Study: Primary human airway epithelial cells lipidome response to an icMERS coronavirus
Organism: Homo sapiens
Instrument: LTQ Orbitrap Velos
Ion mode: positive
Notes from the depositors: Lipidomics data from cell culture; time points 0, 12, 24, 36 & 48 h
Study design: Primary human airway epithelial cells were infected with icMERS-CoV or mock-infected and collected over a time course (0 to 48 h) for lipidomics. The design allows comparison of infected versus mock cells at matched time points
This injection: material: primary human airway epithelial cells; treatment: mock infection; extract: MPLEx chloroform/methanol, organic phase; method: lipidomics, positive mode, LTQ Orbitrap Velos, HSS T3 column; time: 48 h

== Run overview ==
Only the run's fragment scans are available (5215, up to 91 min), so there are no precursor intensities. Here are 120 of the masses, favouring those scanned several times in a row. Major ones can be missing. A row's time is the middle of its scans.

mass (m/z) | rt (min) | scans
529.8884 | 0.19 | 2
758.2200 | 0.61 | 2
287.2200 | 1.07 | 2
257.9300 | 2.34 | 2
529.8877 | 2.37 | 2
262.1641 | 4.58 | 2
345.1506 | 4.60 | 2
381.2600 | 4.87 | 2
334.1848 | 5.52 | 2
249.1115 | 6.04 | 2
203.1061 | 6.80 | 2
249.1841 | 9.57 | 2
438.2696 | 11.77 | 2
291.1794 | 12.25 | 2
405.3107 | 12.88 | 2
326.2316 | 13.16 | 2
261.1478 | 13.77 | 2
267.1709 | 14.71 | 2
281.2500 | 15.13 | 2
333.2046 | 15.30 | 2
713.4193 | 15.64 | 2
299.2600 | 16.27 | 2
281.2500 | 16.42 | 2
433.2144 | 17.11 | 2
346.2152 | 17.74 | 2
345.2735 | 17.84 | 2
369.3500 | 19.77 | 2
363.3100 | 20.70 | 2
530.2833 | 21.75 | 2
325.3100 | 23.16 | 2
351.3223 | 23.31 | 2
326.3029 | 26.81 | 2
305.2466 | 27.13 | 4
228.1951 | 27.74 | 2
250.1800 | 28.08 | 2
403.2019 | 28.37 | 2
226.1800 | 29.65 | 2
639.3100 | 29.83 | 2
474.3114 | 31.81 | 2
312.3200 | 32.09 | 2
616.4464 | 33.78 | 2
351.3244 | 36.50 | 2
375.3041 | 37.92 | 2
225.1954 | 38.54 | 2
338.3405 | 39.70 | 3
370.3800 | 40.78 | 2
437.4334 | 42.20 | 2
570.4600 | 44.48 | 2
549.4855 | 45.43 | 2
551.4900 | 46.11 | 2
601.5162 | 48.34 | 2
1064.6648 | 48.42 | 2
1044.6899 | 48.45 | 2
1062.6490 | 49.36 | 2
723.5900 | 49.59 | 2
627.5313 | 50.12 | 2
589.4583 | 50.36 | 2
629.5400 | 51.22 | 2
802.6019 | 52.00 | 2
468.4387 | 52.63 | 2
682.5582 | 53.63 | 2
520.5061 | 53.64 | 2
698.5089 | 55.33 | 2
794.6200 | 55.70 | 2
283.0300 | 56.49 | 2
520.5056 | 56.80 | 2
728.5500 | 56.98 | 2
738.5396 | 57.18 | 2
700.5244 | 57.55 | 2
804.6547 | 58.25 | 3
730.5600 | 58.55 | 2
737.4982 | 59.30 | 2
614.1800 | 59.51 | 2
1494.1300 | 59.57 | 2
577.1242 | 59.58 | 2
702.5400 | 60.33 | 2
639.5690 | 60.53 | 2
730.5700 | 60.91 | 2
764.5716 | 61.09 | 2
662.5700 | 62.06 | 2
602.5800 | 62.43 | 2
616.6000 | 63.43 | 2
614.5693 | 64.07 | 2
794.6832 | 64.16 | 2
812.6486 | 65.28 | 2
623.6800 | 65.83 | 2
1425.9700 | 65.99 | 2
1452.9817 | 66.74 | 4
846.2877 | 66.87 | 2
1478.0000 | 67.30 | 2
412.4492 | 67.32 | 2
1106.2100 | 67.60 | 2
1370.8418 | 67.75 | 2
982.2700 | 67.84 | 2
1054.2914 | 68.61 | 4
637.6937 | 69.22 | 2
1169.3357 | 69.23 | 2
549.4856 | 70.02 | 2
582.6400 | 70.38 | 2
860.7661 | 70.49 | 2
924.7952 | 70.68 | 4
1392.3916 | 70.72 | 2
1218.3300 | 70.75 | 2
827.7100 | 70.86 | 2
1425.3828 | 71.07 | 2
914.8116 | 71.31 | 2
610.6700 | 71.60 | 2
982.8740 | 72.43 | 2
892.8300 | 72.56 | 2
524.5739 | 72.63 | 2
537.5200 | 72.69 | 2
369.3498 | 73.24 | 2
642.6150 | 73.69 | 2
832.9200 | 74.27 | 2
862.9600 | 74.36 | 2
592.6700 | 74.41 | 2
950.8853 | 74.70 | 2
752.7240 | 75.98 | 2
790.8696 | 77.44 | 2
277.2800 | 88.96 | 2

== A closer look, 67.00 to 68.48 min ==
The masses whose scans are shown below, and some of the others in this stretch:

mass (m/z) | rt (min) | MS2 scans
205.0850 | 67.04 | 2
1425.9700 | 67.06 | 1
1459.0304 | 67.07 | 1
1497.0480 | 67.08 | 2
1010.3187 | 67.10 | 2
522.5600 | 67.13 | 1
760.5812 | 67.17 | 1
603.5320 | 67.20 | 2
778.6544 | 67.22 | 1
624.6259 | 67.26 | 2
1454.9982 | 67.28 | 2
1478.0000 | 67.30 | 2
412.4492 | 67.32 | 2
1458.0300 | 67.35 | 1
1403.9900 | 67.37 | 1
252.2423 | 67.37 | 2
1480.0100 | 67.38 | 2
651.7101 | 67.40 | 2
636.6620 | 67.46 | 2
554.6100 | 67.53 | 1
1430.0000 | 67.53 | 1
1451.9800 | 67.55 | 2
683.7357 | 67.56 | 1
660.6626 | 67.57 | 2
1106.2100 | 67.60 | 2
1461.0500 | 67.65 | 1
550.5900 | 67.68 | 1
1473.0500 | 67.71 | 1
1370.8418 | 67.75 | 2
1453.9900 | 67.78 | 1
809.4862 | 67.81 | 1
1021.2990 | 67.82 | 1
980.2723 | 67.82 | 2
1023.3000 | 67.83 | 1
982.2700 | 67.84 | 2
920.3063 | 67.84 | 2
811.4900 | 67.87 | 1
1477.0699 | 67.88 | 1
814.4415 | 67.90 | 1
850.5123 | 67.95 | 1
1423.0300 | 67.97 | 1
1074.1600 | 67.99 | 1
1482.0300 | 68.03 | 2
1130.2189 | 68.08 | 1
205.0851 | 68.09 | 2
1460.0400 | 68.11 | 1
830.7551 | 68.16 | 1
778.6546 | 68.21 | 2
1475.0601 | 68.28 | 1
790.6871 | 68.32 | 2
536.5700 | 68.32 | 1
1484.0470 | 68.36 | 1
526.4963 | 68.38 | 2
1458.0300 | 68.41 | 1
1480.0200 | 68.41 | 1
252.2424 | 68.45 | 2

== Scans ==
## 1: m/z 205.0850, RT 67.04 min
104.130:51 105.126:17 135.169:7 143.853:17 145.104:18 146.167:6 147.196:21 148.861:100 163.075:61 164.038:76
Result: Best ion formula, uncertain: C12H13O3+. This scan alone may not settle the call. Some main peaks are unassigned, so the spectrum may be mixed.

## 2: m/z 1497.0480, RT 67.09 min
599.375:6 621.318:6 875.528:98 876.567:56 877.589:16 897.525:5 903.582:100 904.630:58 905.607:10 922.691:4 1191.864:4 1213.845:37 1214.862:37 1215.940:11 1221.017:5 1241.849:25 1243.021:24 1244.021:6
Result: Best ion formula, uncertain: C83H152NO17P2+. Some main peaks are unassigned, so the spectrum may be mixed.

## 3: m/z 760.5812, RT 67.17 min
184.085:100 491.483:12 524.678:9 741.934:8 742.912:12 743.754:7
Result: Composition C42H83NO8P+; not identified further. Class: Glycerophospholipids.
Annotated peaks:
491.483 C33H63O2+

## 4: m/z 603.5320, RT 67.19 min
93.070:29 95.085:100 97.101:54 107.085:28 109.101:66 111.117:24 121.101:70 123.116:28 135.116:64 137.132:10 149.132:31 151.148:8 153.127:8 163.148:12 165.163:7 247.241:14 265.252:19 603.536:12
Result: Likely formula C39H72O5 ([M+H-H2O]+, ion C39H71O4+). Class: Glycerolipids.
Annotated peaks:
603.536 C39H71O4+ (precursor)
265.252 C18H33O+
247.241 C18H31+
165.163 C12H21+
163.148 C12H19+
153.127 C10H17O+
151.148 C11H19+
149.132 C11H17+
137.132 C10H17+
135.116 C10H15+
123.116 C9H15+
121.101 C9H13+
111.117 C8H15+
109.101 C8H13+
107.085 C8H11+
97.101 C7H13+
95.085 C7H11+
93.070 C7H9+

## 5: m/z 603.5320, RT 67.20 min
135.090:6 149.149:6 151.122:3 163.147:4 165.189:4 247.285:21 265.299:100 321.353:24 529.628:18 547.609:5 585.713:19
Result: Composition C39H71O4+; not identified further. This scan alone may not settle the call.

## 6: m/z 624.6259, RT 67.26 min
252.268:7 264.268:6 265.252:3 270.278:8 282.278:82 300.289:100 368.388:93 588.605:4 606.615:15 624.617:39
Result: Likely the lipid Cer 40:0;O2 (C40H81NO3, [M+H]+).
Annotated peaks:
606.615 C40H80NO2+ (H2O lost)
588.605 C40H78NO+ (2 H2O lost)
368.388 C24H50NO+
300.289 C18H38NO2+
282.278 C18H36NO+
270.278 C17H36NO+
264.268 C18H34N+
252.268 C17H34N+

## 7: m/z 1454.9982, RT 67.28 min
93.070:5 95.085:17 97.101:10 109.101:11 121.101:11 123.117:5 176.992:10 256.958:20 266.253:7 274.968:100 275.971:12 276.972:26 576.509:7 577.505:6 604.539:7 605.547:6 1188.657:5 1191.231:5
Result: Low-mass fragments fit 123.117 C9H15+, 121.101 C9H13+, 109.101 C8H13+, 97.101 C7H13+, 95.085 C7H11+, 93.070 C7H9+.

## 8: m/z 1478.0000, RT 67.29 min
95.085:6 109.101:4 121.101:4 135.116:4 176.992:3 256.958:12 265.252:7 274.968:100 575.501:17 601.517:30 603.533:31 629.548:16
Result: A weak lead: CL 72:5, C81H148O17P2, [M+Na]+.
Annotated peaks:
274.968 C3H10NaO9P2+
265.252 C18H33O+
256.958 C3H8NaO8P2+
95.085 C7H11+

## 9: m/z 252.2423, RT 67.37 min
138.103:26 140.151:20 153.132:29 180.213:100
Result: Composition C15H30N3+; not identified further. This scan alone may not settle the call. Some main peaks are unassigned, so the spectrum may be mixed.

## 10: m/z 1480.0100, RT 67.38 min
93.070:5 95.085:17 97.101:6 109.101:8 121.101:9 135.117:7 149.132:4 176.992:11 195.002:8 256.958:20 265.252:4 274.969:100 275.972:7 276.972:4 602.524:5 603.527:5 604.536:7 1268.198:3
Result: Best ion formula, uncertain: C81H148NaO17P2+. The selected precursor is its M+2 isotope peak.

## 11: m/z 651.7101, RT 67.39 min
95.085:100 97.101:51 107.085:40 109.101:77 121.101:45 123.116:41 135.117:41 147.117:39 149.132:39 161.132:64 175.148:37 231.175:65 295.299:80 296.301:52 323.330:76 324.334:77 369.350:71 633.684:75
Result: Low-mass fragments fit 161.132 C12H17+, 149.132 C11H17+, 147.117 C11H15+, 135.117 C10H15+, 123.116 C9H15+, 121.101 C9H13+, 109.101 C8H13+, 107.085 C8H11+, 97.101 C7H13+, 95.085 C7H11+.

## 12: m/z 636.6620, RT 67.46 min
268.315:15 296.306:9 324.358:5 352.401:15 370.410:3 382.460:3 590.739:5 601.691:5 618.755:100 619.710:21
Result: Composition C42H86NO2+; not identified further. This scan alone may not settle the call. Some main peaks are unassigned, so the spectrum may be mixed.

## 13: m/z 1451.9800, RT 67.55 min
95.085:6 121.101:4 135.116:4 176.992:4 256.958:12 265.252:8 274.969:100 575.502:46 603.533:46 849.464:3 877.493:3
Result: Likely formula C79H146O17P2 ([M+Na]+, ion C79H146NaO17P2+). Class: Glycerophospholipids.
Annotated peaks:
274.969 C3H10NaO9P2+
265.252 C18H33O+
256.958 C3H8NaO8P2+
95.085 C7H11+

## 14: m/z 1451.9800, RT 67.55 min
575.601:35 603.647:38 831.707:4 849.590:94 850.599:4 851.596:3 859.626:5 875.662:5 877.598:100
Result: Best ion formula, uncertain: C79H146NaO17P2+. This scan alone may not settle the call. Some main peaks are unassigned, so the spectrum may be mixed.

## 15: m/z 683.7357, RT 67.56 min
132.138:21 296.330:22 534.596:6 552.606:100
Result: Likely inorganic or metal-containing ion.

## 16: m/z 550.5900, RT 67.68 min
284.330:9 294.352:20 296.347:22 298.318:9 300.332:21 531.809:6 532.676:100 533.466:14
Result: Likely inorganic or metal-containing ion. This scan alone may not settle the call.

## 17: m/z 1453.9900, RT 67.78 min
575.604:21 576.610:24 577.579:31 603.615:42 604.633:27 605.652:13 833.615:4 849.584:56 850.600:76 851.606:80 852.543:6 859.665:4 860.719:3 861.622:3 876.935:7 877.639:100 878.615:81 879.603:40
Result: Best ion formula, uncertain: C79H146NaO17P2+. The selected precursor is its M+2 isotope peak.

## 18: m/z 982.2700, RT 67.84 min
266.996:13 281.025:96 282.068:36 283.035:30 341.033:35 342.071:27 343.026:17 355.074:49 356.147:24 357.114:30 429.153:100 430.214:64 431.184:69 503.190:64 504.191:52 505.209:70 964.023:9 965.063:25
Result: Likely siloxane background ion. This scan alone may not settle the call.

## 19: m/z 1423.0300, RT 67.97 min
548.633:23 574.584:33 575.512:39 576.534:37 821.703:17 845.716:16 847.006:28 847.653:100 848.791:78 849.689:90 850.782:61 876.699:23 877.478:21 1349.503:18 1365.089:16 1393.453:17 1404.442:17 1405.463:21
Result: Best ion formula, uncertain: C77H150NO17P2+. Some main peaks are unassigned, so the spectrum may be mixed.

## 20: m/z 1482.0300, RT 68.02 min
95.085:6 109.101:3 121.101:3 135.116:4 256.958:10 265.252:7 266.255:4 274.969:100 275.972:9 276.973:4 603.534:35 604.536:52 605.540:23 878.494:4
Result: Best ion formula, uncertain: C81H150NaO17P2+. Class: Glycerophospholipids. The selected precursor is its M+2 isotope peak.

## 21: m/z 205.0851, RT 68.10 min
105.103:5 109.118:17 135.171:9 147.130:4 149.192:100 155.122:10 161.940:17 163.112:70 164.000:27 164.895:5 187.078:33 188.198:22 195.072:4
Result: Composition C12H13O3+; not identified further. This scan alone may not settle the call. Some main peaks are unassigned, so the spectrum may be mixed.

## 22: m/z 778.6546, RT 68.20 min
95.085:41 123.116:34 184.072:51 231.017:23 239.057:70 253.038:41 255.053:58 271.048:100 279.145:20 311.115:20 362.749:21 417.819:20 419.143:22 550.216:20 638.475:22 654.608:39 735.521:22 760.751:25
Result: Low-mass fragments fit 123.116 C9H15+, 95.085 C7H11+.

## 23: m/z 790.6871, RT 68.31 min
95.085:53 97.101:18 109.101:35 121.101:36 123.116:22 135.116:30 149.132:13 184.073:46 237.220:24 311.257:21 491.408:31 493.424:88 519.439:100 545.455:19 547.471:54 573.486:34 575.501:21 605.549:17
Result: Level 3: TG 46:3 | C49H88O6 | [M+NH4]+.
Annotated peaks:
605.549 C39H73O4+
575.501 C37H67O4+
573.486 C37H65O4+
547.471 C35H63O4+
545.455 C35H61O4+
519.439 C33H59O4+
493.424 C31H57O4+
491.408 C31H55O4+
311.257 C19H35O3+
237.220 C16H29O+
149.132 C11H17+
135.116 C10H15+
123.116 C9H15+
121.101 C9H13+
109.101 C8H13+
97.101 C7H13+
95.085 C7H11+

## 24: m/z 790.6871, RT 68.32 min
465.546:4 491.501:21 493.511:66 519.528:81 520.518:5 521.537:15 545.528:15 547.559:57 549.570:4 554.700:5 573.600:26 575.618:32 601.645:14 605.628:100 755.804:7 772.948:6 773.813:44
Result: Composition C49H92NO6+; not identified further. This scan alone may not settle the call. Some main peaks are unassigned, so the spectrum may be mixed.

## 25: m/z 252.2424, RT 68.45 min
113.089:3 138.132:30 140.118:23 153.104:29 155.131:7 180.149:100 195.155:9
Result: Likely formula C15H29N3 ([M+H]+, ion C15H30N3+). This scan alone may not settle the call.
Annotated peaks:
180.149 C10H18N3+ (C5H12 lost)
140.118 C7H14N3+

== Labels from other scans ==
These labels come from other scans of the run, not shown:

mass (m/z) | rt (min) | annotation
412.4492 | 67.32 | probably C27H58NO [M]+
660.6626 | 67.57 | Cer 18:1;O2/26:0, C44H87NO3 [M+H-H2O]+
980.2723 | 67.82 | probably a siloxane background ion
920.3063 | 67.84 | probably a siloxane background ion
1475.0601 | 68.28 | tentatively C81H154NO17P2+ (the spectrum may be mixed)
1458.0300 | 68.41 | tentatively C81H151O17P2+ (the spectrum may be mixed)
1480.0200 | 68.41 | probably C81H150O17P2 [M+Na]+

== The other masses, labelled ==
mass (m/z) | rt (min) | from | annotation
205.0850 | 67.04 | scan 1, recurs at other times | tentatively C12H13O3+ (the spectrum may be mixed) (perhaps background, or a peak's tail)
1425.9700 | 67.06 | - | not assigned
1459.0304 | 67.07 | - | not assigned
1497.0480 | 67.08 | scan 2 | tentatively C83H152NO17P2+ (the spectrum may be mixed)
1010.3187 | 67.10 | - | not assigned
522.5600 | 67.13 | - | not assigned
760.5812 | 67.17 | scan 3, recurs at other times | C42H83NO8P+ (perhaps background, or a peak's tail)
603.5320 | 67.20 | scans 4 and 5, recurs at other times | probably C39H72O5 [M+H-H2O]+ (perhaps background, or a peak's tail)
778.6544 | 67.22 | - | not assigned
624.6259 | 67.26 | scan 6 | likely Cer 40:0;O2, C40H81NO3 [M+H]+
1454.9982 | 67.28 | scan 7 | not assigned
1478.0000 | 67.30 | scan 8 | tentatively CL 72:5, C81H148O17P2 [M+Na]+
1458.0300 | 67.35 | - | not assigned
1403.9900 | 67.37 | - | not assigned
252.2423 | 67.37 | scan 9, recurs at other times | probably C15H30N3+ (the spectrum may be mixed) (perhaps background, or a peak's tail)
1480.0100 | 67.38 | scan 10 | perhaps an isotope peak of C81H148NaO17P2+
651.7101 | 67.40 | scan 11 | not assigned
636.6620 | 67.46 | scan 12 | probably C42H86NO2+ (the spectrum may be mixed)
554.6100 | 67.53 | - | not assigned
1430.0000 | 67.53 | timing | probably [M+H]+ of the molecule that gives 1451.9800 (C79H146O17P2)
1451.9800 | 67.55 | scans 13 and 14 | probably C79H146O17P2 [M+Na]+
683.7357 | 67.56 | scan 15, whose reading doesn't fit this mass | not assigned
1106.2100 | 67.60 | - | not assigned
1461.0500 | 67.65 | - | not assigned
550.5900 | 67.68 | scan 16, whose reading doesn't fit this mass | not assigned
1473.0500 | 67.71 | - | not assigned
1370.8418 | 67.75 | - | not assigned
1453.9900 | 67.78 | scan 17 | perhaps an isotope peak of C79H146NaO17P2+
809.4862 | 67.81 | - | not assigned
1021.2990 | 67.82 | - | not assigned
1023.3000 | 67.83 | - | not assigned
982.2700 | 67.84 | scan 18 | probably a siloxane background ion
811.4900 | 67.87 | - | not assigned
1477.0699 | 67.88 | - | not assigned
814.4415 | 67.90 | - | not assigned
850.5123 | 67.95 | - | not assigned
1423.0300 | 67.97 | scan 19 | tentatively C77H150NO17P2+ (the spectrum may be mixed)
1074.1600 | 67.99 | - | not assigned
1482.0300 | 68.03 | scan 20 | perhaps an isotope peak of C81H150NaO17P2+
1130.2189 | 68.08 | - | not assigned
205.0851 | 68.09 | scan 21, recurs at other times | probably C12H13O3+ (the spectrum may be mixed) (perhaps background, or a peak's tail)
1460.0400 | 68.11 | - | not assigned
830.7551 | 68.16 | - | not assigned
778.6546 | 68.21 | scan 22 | not assigned
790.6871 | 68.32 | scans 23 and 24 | TG 46:3, C49H88O6 [M+NH4]+
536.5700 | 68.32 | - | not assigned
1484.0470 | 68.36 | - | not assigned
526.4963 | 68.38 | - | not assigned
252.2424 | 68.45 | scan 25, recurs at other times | probably C15H29N3 [M+H]+ (perhaps background, or a peak's tail)

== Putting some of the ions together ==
- At 67.55 min, 2 masses probably come from one molecule, C79H146O17P2: 1451.9800 [M+Na]+ and 1430.0000 [M+H]+.